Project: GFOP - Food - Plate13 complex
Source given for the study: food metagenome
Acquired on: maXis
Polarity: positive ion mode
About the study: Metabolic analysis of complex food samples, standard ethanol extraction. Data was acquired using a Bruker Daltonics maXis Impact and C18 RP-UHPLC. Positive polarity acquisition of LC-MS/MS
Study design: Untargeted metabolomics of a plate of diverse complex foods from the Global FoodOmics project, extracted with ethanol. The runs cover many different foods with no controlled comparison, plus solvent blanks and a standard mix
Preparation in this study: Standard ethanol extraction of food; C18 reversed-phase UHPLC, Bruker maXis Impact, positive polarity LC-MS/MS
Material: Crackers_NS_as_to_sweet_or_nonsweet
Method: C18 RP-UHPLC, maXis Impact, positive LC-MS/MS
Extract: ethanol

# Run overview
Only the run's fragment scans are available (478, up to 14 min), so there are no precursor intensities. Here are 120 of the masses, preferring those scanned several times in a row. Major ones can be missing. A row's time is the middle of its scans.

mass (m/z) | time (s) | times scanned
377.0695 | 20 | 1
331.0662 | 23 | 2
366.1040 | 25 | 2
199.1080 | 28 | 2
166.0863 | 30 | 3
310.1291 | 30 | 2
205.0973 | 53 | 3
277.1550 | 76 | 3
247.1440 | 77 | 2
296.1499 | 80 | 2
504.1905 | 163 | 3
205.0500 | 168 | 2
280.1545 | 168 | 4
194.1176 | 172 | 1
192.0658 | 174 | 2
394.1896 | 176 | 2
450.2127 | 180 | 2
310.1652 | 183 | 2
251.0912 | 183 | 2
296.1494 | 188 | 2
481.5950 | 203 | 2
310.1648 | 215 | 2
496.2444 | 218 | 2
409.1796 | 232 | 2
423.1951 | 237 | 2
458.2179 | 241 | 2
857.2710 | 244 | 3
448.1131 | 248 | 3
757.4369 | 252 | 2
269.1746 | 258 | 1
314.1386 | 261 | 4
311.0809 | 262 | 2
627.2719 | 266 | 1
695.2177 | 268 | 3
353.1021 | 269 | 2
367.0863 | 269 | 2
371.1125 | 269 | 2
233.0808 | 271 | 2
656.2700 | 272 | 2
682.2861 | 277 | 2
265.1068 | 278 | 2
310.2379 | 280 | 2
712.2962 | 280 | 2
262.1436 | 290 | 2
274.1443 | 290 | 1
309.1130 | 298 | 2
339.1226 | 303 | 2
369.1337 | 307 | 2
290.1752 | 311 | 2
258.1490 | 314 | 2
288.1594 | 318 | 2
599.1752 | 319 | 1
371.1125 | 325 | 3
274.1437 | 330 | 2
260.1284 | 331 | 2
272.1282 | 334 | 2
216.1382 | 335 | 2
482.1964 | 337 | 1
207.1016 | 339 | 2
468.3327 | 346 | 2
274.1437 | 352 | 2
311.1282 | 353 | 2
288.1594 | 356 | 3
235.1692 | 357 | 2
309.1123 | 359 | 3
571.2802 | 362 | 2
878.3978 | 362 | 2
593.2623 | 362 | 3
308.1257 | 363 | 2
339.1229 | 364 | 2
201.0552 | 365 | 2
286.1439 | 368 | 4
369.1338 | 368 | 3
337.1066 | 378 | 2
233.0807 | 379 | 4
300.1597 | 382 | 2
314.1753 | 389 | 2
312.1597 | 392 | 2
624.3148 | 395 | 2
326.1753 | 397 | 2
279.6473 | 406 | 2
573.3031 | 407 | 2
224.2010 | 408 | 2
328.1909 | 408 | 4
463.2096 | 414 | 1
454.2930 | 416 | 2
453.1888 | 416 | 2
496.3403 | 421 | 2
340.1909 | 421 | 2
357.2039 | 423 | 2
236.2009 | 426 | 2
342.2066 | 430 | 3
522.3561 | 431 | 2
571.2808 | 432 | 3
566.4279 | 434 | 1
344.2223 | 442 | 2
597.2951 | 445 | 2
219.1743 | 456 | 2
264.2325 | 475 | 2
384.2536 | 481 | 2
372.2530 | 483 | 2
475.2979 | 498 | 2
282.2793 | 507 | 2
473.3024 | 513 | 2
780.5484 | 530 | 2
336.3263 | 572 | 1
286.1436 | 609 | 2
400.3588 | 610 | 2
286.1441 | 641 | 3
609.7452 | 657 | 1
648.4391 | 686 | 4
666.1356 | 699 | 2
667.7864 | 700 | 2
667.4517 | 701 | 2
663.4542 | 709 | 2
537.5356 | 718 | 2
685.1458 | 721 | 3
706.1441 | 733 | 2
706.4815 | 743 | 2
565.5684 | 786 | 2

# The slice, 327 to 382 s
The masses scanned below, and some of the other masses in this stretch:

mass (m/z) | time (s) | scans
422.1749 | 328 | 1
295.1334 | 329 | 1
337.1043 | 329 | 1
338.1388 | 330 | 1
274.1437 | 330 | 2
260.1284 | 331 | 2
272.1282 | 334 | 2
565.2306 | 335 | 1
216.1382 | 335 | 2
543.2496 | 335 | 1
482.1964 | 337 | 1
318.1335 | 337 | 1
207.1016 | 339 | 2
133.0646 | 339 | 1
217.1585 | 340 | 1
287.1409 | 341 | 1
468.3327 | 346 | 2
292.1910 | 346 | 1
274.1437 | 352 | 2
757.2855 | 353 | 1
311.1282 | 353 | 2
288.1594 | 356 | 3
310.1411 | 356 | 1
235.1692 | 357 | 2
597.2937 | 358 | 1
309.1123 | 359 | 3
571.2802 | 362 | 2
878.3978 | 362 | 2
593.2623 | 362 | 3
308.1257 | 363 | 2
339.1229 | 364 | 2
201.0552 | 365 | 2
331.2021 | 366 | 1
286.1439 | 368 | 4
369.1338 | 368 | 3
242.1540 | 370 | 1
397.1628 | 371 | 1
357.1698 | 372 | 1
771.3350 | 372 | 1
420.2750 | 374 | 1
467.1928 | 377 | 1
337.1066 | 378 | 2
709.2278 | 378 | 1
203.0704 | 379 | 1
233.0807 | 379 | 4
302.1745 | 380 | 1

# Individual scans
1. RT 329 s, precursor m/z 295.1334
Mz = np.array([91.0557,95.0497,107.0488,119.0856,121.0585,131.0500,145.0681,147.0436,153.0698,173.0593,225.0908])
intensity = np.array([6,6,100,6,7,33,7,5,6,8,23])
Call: The ion is C19H19O3+.
Fragment ions: 225.0908 C15H13O2+ loss of C4H6O; 173.0593 C11H9O2+; 153.0698 C12H9+; 147.0436 C9H7O2+; 131.0500 C9H7O+; 119.0856 C9H11+; 107.0488 C7H7O+; 95.0497 C6H7O+
Structure candidates for C19H18O3 [M+H]+, most likely first: 1,7-bis(4-hydroxyphenyl)hepta-4E-6E-dien-3-one, O=C(C=CC=Cc1ccc(O)cc1)CCc1ccc(O)cc1, p=0.47; 7-(4-hydroxyphenyl)-1-phenylhept-1-ene-3,5-dione, O=C(C=Cc1ccccc1)CC(=O)CCc1ccc(O)cc1, p=0.05; something else, p=0.48

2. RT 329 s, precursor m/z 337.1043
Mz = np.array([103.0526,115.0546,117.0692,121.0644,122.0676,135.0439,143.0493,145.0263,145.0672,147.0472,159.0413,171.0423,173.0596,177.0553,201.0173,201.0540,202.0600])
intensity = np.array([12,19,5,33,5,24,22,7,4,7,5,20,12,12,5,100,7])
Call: Low-mass fragments fit 115.0546 C9H7+.

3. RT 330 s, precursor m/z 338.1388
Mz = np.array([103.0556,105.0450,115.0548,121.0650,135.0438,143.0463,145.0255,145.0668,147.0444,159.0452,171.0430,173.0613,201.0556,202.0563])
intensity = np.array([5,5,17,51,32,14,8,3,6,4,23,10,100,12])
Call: Low-mass fragments fit 121.0650 C8H9O+, 115.0548 C9H7+, 105.0450 C6H5N2+.

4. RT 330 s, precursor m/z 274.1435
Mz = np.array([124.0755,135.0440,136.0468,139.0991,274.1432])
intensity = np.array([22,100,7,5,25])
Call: Likely Piperamide-C5:1, O=C(C=CCCc1ccc2c(c1)OCO2)N1CCCC1 (C16H19NO3, [M+H]+). Class: Benzodioxoles.
Fragment ions: 274.1432 precursor; 135.0440 C8H7O2+ methylenedioxybenzyl or methoxybenzoyl; 124.0755 C7H10NO+ from *C=CC(=O)N1CCCC1
Structure candidates for C16H19NO3 [M+H]+, most likely first: Piperamide-C5:1, O=C(C=CCCc1ccc2c(c1)OCO2)N1CCCC1, p=0.71; something else, p=0.29

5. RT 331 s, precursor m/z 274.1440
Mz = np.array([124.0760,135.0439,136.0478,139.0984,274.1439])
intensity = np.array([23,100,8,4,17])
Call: Likely Piperamide-C5:1, O=C(C=CCCc1ccc2c(c1)OCO2)N1CCCC1 (C16H19NO3, [M+H]+). Class: Benzodioxoles.
Fragment ions: 274.1439 precursor; 135.0439 C8H7O2+ methylenedioxybenzyl or methoxybenzoyl; 124.0760 C7H10NO+ from *C=CC(=O)N1CCCC1
Structure candidates for C16H19NO3 [M+H]+, most likely first: Piperamide-C5:1, O=C(C=CCCc1ccc2c(c1)OCO2)N1CCCC1, p=0.71; something else, p=0.29

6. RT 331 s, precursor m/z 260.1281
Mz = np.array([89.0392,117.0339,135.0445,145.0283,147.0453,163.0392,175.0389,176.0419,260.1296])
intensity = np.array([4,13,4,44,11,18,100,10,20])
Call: Level 2: Ilepcimide | C15H17NO3 | [M+H]+ | C1Oc2ccc(C=CC(=O)N3CCCCC3)cc2O1 A positional isomer or stereoisomer could give the same spectrum. (Phenylpropanoids and polyketides > Cinnamic acids and derivatives).
Fragment ions: 260.1296 precursor; 175.0389 C10H7O3+ from *C(=O)C=Cc1ccc2c(c1)OCO2; 163.0392 C9H7O3+ caffeoyl acylium; 145.0283 C9H5O2+; 135.0445 C8H7O2+; 117.0339 C8H5O+; 89.0392 C7H5+

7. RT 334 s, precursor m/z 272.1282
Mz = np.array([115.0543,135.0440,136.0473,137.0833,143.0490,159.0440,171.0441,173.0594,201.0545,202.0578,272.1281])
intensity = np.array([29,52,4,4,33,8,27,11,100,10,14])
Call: [M+H]+ of Piperyline (C16H17NO3); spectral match. O=C(C=CC=Cc1ccc2c(c1)OCO2)N1CCCC1. (Benzodioxoles).
Fragment ions: 272.1281 precursor; 201.0545 C12H9O3+ from *C(=O)C=CC=Cc1ccc2c(c1)OCO2; 173.0594 C11H9O2+ from *C=CC=Cc1ccc2c(c1)OCO2; 171.0441 C11H7O2+; 159.0440 C10H7O2+; 143.0490 C10H7O+; 135.0440 C8H7O2+; 115.0543 C9H7+

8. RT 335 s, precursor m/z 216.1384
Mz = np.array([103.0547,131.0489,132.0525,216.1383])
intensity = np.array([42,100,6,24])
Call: The ion is C14H18NO+. Class: Cinnamic acids and derivatives.
Fragment ions: 216.1383 precursor; 131.0489 C9H7O+ loss of C5H11N; 103.0547 C8H7+

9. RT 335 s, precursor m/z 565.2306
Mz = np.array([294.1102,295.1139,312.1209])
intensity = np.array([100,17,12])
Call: Elutes with scan 7, and together they fit one molecule, C16H17NO3, as [M+H]+ there and [2M+Na]+ here. That would make the ion C32H34N2NaO6+.
Fragment ions: 312.1209 C16H19NNaO4+; 294.1102 C16H17NNaO3+

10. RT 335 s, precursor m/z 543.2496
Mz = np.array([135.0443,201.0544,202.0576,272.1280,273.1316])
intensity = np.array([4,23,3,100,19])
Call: Appears at about the same time as scan 7, and the two masses fit one molecule, C16H17NO3, as [M+H]+ there and [2M+H]+ here. That would make the ion C32H35N2O6+.
Fragment ions: 272.1280 C16H18NO3+; 201.0544 C12H9O3+; 135.0443 C8H7O2+

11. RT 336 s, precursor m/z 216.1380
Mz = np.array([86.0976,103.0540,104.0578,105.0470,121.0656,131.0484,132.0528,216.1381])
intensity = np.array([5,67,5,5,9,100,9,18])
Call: Best ion formula, uncertain: C14H18NO+. This spectrum alone may not be enough to confirm it.
Fragment ions: 216.1381 precursor; 131.0484 C9H7O+ loss of C5H11N; 121.0656 C8H9O+ loss of C6H9N; 103.0540 C8H7+

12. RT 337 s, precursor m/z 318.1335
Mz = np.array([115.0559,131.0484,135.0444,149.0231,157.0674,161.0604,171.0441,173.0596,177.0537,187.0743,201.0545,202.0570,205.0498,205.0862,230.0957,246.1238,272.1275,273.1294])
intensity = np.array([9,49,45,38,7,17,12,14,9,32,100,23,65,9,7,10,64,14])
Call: Likely CC(C)C(NC(=O)C=CC=Cc1ccc2c(c1)OCO2)C(=O)O (C17H19NO5, [M+H]+).
Fragment ions: 272.1275 C16H18NO3+ loss of CH2O2; 205.0862 C12H13O3+; 205.0498 C11H9O4+; 201.0545 C12H9O3+ from *C(=O)C=CC=Cc1ccc2c(c1)OCO2; 173.0596 C11H9O2+ from *C=CC=Cc1ccc2c(c1)OCO2; 171.0441 C11H7O2+; 161.0604 C10H9O2+; 149.0231 C8H5O3+; 135.0444 C8H7O2+; 131.0484 C9H7O+
Structure candidates for C17H19NO5 [M+H]+, most likely first: CC(C)C(NC(=O)C=CC=Cc1ccc2c(c1)OCO2)C(=O)O, p=0.71; something else, p=0.29

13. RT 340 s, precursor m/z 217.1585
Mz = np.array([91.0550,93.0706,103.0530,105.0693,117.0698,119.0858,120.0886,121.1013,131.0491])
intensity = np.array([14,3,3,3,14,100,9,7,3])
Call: Likely ar-Turmerone, CC(C)=CC(=O)CC(C)c1ccc(C)cc1 (C15H20O, [M+H]+). Class: Prenol lipids.
Fragment ions: 121.1013 C9H13+ from *C(C)c1ccc(C)cc1; 119.0858 C9H11+ from *C(C)c1ccc(C)cc1; 117.0698 C9H9+; 91.0550 C7H7+ benzyl/tropylium
Structure candidates for C15H20O [M+H]+, most likely first: ar-Turmerone, CC(C)=CC(=O)CC(C)c1ccc(C)cc1, p=0.79; something else, p=0.21

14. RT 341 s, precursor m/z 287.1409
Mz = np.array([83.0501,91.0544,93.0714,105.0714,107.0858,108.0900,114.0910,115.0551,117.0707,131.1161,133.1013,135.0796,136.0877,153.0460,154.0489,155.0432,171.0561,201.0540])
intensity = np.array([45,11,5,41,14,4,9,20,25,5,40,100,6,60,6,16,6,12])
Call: Low-mass fragments fit 133.1013 C10H13+, 107.0858 C8H11+, 91.0544 C7H7+.

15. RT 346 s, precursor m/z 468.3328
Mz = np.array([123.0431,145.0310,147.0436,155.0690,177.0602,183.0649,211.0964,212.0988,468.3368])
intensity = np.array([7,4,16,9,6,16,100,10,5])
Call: Ranked ion formulas (unconfirmed): C26H46NO6+ 0.50.

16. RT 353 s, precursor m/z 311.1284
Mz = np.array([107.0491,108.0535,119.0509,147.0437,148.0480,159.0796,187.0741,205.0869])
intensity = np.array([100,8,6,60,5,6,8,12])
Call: [M+H]+ of C19H18O4; best candidate, uncertain: 5-hydroxy-1,7-bis(4-hydroxyphenyl)hepta-4,6-dien-3-one, O=C(C=C(O)C=Cc1ccc(O)cc1)CCc1ccc(O)cc1. Class: Diarylheptanoids.
Fragment ions: 205.0869 C12H13O3+; 147.0437 C9H7O2+; 107.0491 C7H7O+
Structure candidates for C19H18O4 [M+H]+, most likely first: 5-hydroxy-1,7-bis(4-hydroxyphenyl)hepta-4,6-dien-3-one, O=C(C=C(O)C=Cc1ccc(O)cc1)CCc1ccc(O)cc1, p=0.69; O=C1C=C(c2ccc(O)cc2)OC(CCc2ccc(O)cc2)C1, p=0.05; something else, p=0.26

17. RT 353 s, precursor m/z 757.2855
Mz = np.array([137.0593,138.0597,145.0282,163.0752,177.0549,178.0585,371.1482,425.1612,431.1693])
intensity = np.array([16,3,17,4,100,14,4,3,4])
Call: Likely formula C42H44O13 ([M+H]+, ion C42H45O13+). Class: Dibenzylbutane lignans.
Fragment ions: 431.1693 C23H27O8+; 177.0549 C10H9O3+; 163.0752 C10H11O2+; 145.0282 C9H5O2+; 137.0593 C8H9O2+
Structure candidates, most likely first: COc1cc(C=CC(=O)OCC(Cc2cc(OC)c(O)c(OC)c2)C(COC(=O)C=Cc2ccc(O)c(OC)c2)Cc2cc(OC)c(O)c(OC)c2)ccc1O as [M+H-H2O]+, p=0.06; COc1cc(C=CC(=O)OCC(Cc2ccc(O)c(OC)c2)C(COC(=O)C=Cc2ccc(OC(C)=O)c(OC)c2)Cc2ccc(O)c(OC)c2)ccc1O as [M+H]+ (in silico), p=0.05; something else, p=0.89

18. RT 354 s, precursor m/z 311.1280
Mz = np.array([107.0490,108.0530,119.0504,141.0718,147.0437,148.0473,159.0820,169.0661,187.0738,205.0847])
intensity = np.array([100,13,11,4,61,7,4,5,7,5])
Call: Best ion formula, uncertain: C19H19O4+. This spectrum alone may not be enough to confirm it.
Fragment ions: 147.0437 C9H7O2+; 107.0490 C7H7O+

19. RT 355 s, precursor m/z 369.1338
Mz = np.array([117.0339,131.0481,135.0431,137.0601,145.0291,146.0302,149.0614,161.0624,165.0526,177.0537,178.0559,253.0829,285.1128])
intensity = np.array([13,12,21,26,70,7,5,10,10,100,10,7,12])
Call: Best ion formula, uncertain: C21H21O6+. This spectrum alone may not be enough to confirm it.

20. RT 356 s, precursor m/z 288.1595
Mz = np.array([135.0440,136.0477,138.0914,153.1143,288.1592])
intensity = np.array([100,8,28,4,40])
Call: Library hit: Piperanine; C17H21NO3; [M+H]+; O=C(C=CCCc1ccc2c(c1)OCO2)N1CCCCC1. A positional isomer or stereoisomer could give the same spectrum. Belongs to Organoheterocyclic compounds > Benzodioxoles.
Fragment ions: 288.1592 precursor; 138.0914 C8H12NO+ from *C=CC(=O)N1CCCCC1; 135.0440 C8H7O2+ methylenedioxybenzyl or methoxybenzoyl

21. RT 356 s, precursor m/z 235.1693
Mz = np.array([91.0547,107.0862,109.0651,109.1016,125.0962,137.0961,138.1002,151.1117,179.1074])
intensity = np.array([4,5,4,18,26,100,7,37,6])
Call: Likely formula C15H22O2 ([M+H]+, ion C15H23O2+).
Fragment ions: 179.1074 C11H15O2+ loss of C4H8; 151.1117 C10H15O+ loss of C5H8O; 137.0961 C9H13O+ loss of C6H10O; 125.0962 C8H13O+; 109.1016 C8H13+; 109.0651 C7H9O+; 107.0862 C8H11+; 91.0547 C7H7+
Structure candidates for C15H22O2 [M+H]+, most likely first: CC(C)=CC(=O)CC(C)C1CCC(C)=CC1=O, p=0.29; something else, p=0.71

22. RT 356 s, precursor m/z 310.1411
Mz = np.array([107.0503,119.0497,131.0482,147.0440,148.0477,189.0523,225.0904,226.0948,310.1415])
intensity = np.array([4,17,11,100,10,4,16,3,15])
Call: Elutes with scan 20, and together they fit one molecule, C17H21NO3, as [M+H]+ there and [M+Na]+ here. Likely Piperanine, O=C(C=CCCc1ccc2c(c1)OCO2)N1CCCCC1 (C17H21NO3, [M+Na]+). Class: Benzodioxoles. Another ion of the same compound would help confirm this.
Fragment ions: 310.1415 precursor; 225.0904 C15H13O2+; 147.0440 C9H7O2+; 119.0497 C8H7O+

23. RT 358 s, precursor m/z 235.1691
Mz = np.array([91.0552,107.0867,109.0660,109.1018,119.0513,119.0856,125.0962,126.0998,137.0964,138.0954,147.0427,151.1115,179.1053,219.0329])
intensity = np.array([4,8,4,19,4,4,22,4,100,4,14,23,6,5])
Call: Ranked ion formulas (unconfirmed): C15H23O2+ 0.69. Assuming C15H23O2+: assigned ions: 151.1115 C10H15O+, 137.0964 C9H13O+, 125.0962 C8H13O+, 119.0856 C9H11+, 109.1018 C8H13+, 91.0552 C7H7+.

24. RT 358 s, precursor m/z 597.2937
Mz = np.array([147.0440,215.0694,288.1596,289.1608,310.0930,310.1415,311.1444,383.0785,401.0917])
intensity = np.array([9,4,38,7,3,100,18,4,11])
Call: Elutes with scan 20, and the two masses fit one molecule, C17H21NO3, as [M+H]+ there and [2M+Na]+ here. Likely Piperanine, O=C(C=CCCc1ccc2c(c1)OCO2)N1CCCCC1 (C17H21NO3, [2M+Na]+). Class: Benzodioxoles. Another ion of the same compound would help confirm this.
Fragment ions: 310.1415 C17H21NNaO3+; 288.1596 C17H22NO3+; 147.0440 C9H7O2+

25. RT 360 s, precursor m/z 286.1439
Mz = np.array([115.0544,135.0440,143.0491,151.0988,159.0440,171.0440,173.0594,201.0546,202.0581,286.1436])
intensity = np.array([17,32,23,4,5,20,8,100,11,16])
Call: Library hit: Piperine; C17H19NO3; [M+H]+; O=C(C=CC=Cc1ccc2c(c1)OCO2)N1CCCCC1. Class: Alkaloids and derivatives.
Fragment ions: 286.1436 precursor; 201.0546 C12H9O3+ from *C(=O)C=CC=Cc1ccc2c(c1)OCO2; 173.0594 C11H9O2+ from *C=CC=Cc1ccc2c(c1)OCO2; 171.0440 C11H7O2+; 159.0440 C10H7O2+; 143.0491 C10H7O+; 135.0440 C8H7O2+; 115.0544 C9H7+

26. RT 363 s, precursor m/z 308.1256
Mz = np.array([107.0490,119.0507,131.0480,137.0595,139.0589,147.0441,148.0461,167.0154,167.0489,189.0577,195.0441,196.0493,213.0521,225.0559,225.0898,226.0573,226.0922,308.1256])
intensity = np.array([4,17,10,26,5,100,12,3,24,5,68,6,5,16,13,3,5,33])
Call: Elutes with scan 25, and the two masses fit one molecule, C17H19NO3, as [M+H]+ there and [M+Na]+ here. Likely Piperine, O=C(C=CC=Cc1ccc2c(c1)OCO2)N1CCCCC1 (C17H19NO3, [M+Na]+). Class: Benzodioxoles. Another ion of the same compound would help confirm this.
Fragment ions: 308.1256 precursor; 225.0898 C13H14NaO2+ loss of C4H5NO; 213.0521 C11H10NaO3+ loss of C6H9N; 195.0441 C13H7O2+; 167.0489 C12H7O+; 147.0441 C9H7O2+ from *C=Cc1ccc2c(c1)OCO2; 137.0595 C8H9O2+

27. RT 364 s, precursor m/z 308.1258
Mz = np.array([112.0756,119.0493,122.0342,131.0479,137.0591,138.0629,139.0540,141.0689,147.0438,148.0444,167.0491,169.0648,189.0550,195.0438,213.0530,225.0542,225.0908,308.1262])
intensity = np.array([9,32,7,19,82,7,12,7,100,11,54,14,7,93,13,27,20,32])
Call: Appears at about the same time as scan 25, and together they fit one molecule, C17H19NO3, as [M+H]+ there and [M+Na]+ here. The ion is then C17H19NNaO3+.
Fragment ions: 308.1262 precursor; 225.0908 C15H13O2+ loss of C2H6NNaO; 225.0542 C14H9O3+; 213.0530 C11H10NaO3+ loss of C6H9N; 195.0438 C13H7O2+; 189.0550 C11H9O3+; 169.0648 C12H9O+; 167.0491 C12H7O+; 147.0438 C9H7O2+; 139.0540 C11H7+; 137.0591 C8H9O2+; 131.0479 C7H8NaO+; 119.0493 C8H7O+; 112.0756 C6H10NO+
Structure candidates for C17H19NO3 [M+Na]+, most likely first: Coclaurine, COc1cc2c(cc1O)C(Cc1ccc(O)cc1)NCC2, p=0.08; Piperine, O=C(C=CC=Cc1ccc2c(c1)OCO2)N1CCCCC1, p=0.05; something else, p=0.87

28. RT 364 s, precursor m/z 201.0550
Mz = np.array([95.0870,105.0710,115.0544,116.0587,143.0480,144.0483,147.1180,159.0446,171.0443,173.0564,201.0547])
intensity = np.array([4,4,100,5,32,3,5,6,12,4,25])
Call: Best ion formula, uncertain: C12H9O3+. This spectrum alone may not be enough to confirm it.
Fragment ions: 201.0547 precursor; 171.0443 C11H7O2+ loss of CH2O; 159.0446 C10H7O2+ loss of C2H2O; 115.0544 C9H7+ loss of C3H2O3

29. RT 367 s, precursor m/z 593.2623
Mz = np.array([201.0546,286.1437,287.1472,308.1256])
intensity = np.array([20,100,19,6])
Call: The ion is C34H38N2NaO6+. This scan alone may not settle the call.
Fragment ions: 308.1256 C17H19NNaO3+; 286.1437 C17H20NO3+; 201.0546 C12H9O3+

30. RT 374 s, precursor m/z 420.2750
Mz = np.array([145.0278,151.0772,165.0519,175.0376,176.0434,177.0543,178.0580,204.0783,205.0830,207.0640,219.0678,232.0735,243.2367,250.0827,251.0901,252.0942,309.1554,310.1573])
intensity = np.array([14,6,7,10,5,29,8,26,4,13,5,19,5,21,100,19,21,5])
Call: Best ion formula, uncertain: C24H38NO5+.

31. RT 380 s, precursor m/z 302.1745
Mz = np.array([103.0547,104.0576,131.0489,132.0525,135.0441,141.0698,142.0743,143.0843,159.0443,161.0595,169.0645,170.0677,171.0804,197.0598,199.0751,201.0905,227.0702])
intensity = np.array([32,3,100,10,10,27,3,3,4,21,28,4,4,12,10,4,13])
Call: Best ion formula, uncertain: C18H24NO3+.
Fragment ions: 201.0905 C13H13O2+; 199.0751 C13H11O2+; 171.0804 C12H11O+; 169.0645 C12H9O+; 161.0595 C10H9O2+; 159.0443 C10H7O2+; 141.0698 C11H9+; 135.0441 C8H7O2+; 131.0489 C9H7O+; 103.0547 C8H7+

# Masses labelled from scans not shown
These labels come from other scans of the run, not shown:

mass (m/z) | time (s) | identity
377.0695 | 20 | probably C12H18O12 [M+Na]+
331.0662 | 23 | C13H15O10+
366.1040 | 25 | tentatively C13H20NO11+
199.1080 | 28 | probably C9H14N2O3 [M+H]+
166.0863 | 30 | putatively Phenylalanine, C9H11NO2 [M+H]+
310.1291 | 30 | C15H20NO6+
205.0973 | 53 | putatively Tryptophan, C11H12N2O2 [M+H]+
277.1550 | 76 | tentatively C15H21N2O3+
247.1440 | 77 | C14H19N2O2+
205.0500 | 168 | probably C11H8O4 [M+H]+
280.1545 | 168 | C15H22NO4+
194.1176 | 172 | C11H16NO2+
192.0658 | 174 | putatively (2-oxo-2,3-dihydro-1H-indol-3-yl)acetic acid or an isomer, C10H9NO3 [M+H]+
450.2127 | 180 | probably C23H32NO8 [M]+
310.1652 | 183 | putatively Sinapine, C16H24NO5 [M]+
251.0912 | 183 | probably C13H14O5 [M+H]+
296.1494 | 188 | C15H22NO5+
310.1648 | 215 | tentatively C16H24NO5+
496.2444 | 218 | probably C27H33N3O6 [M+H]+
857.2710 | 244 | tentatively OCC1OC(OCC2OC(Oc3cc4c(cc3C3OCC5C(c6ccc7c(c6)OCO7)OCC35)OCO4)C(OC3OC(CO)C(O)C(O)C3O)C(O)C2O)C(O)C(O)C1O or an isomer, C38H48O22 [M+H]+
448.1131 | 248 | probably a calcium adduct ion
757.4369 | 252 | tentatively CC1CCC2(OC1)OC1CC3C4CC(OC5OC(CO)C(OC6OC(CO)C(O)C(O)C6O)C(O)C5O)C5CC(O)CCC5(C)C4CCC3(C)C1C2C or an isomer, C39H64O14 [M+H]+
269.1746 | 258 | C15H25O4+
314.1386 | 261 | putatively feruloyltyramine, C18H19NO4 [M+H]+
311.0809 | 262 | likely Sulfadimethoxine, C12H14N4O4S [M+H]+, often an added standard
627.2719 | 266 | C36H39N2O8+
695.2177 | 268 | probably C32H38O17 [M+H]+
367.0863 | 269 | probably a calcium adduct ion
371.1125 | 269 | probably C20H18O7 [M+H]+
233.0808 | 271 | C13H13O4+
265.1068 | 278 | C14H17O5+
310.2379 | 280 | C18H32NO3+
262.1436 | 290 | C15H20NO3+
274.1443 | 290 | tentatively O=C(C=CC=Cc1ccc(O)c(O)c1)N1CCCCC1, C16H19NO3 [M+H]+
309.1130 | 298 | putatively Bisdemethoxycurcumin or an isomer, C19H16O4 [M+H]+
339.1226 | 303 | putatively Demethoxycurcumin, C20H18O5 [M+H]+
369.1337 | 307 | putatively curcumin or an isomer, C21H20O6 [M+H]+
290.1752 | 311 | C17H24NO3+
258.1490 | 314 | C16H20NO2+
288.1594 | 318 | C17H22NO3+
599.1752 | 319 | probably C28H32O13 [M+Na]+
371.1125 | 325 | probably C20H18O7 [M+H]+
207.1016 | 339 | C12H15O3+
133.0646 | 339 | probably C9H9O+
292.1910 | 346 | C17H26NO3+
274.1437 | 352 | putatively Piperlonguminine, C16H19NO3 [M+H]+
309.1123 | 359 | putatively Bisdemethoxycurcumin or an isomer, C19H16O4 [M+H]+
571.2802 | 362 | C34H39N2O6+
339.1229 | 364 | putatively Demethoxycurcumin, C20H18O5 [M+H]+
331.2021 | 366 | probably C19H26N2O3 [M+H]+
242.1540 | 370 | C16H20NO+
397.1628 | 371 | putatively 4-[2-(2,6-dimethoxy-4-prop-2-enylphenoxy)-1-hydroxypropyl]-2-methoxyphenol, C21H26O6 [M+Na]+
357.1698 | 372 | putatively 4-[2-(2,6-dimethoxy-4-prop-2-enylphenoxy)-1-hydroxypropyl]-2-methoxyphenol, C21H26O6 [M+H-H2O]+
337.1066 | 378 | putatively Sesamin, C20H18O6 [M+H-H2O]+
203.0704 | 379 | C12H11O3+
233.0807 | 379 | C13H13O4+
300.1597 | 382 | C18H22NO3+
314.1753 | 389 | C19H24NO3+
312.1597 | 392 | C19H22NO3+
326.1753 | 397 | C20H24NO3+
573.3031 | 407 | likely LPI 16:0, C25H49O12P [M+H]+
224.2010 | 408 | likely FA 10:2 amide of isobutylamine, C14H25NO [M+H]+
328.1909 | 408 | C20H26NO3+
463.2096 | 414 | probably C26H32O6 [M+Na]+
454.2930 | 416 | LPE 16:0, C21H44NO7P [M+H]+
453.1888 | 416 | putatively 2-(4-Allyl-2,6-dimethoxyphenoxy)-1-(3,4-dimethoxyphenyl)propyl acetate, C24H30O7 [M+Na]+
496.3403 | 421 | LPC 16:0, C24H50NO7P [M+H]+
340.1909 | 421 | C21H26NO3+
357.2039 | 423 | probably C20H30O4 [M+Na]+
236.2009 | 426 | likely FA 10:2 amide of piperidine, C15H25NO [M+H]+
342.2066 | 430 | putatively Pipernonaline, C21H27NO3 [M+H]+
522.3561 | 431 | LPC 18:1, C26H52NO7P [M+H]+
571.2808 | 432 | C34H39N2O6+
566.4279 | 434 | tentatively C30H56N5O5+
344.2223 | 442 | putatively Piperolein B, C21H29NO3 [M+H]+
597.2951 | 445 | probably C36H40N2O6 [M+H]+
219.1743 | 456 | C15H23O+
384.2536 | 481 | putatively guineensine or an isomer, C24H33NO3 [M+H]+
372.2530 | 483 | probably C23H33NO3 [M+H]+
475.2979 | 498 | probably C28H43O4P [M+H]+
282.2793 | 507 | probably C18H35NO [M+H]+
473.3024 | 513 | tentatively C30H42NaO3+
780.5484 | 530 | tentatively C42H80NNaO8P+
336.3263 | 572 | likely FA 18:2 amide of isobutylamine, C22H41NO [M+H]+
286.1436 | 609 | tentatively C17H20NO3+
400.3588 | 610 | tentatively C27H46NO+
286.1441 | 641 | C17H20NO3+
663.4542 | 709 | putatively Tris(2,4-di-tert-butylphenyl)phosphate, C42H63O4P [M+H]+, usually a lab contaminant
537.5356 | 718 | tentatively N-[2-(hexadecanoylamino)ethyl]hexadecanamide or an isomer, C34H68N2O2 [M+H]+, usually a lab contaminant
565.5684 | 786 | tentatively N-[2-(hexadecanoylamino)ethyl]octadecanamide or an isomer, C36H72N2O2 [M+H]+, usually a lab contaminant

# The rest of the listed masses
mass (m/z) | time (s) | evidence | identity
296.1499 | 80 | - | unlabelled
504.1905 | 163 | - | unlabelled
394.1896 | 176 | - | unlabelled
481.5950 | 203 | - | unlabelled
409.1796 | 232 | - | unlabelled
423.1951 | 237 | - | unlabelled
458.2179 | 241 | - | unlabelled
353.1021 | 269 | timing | probably [M+H-H2O]+ of the molecule that gives 371.1125 (C20H18O7)
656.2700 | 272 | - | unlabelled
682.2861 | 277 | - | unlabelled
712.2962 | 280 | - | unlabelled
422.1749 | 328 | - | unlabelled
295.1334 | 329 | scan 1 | C19H19O3+
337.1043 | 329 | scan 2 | unlabelled
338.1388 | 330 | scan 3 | unlabelled
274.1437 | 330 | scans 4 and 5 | likely Piperamide-C5:1, C16H19NO3 [M+H]+
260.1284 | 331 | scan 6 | putatively Ilepcimide, C15H17NO3 [M+H]+
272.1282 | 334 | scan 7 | putatively Piperyline, C16H17NO3 [M+H]+
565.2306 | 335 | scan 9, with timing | probably [2M+Na]+ of the molecule that gives 272.1282 (putatively Piperyline)
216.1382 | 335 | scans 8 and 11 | C14H18NO+
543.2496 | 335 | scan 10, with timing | probably [2M+H]+ of the molecule that gives 272.1282 (putatively Piperyline)
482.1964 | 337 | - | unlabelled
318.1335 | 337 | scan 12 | likely CC(C)C(NC(=O)C=CC=Cc1ccc2c(c1)OCO2)C(=O)O, C17H19NO5 [M+H]+
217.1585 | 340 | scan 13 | likely ar-Turmerone, C15H20O [M+H]+
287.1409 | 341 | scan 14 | unlabelled
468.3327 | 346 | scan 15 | unlabelled
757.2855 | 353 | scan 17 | probably C42H44O13 [M+H]+
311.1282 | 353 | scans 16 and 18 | tentatively 5-hydroxy-1,7-bis(4-hydroxyphenyl)hepta-4,6-dien-3-one, C19H18O4 [M+H]+
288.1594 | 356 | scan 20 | putatively Piperanine, C17H21NO3 [M+H]+
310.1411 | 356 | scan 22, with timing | probably [M+Na]+ of the molecule that gives 288.1594 (putatively Piperanine)
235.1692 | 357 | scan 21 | probably C15H22O2 [M+H]+
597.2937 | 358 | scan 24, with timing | probably [2M+Na]+ of the molecule that gives 288.1594 (putatively Piperanine)
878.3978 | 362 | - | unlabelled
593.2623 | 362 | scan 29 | probably C34H38N2NaO6+
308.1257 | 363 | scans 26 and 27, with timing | probably [M+Na]+ of the molecule that gives 286.1439 (putatively Piperine)
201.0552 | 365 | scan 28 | tentatively C12H9O3+
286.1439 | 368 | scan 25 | putatively Piperine, C17H19NO3 [M+H]+
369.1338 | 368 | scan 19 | tentatively C21H21O6+
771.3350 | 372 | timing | probably [2M+Na]+ of the molecule that gives 397.1628 (C21H26O6)
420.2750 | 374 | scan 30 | tentatively C24H38NO5+
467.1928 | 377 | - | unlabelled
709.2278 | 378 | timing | probably [2M+H]+ of the molecule that gives 337.1066 (putatively Sesamin)
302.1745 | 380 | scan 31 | tentatively C18H24NO3+
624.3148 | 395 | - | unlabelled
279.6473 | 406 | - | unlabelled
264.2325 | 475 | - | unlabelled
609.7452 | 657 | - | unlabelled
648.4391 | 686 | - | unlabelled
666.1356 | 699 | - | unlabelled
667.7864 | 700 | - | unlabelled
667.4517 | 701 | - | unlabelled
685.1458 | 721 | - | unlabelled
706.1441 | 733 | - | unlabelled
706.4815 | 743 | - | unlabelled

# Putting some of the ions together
- At 269 s, 2 masses probably come from one molecule, C20H18O7: 371.1125 [M+H]+ and 353.1021 [M+H-H2O]+.
- At 334 s, 3 masses probably come from one molecule, putatively Piperyline (C16H17NO3): 272.1282 [M+H]+, 543.2496 [2M+H]+ and 565.2306 [2M+Na]+.
- At 356 s, 3 masses probably come from one molecule, putatively Piperanine (C17H21NO3): 288.1594 [M+H]+, 310.1411 [M+Na]+ and 597.2937 [2M+Na]+.
- At 368 s, 2 masses probably come from one molecule, putatively Piperine (C17H19NO3): 286.1439 [M+H]+ and 308.1257 [M+Na]+.
- At 371 s, 2 masses probably come from one molecule, putatively 4-[2-(2,6-dimethoxy-4-prop-2-enylphenoxy)-1-hydroxypropyl]-2-methoxyphenol (C21H26O6): 397.1628 [M+Na]+ and 771.3350 [2M+Na]+.
- At 378 s, 2 masses probably come from one molecule, putatively Sesamin (C20H18O6): 337.1066 [M+H-H2O]+ and 709.2278 [2M+H]+.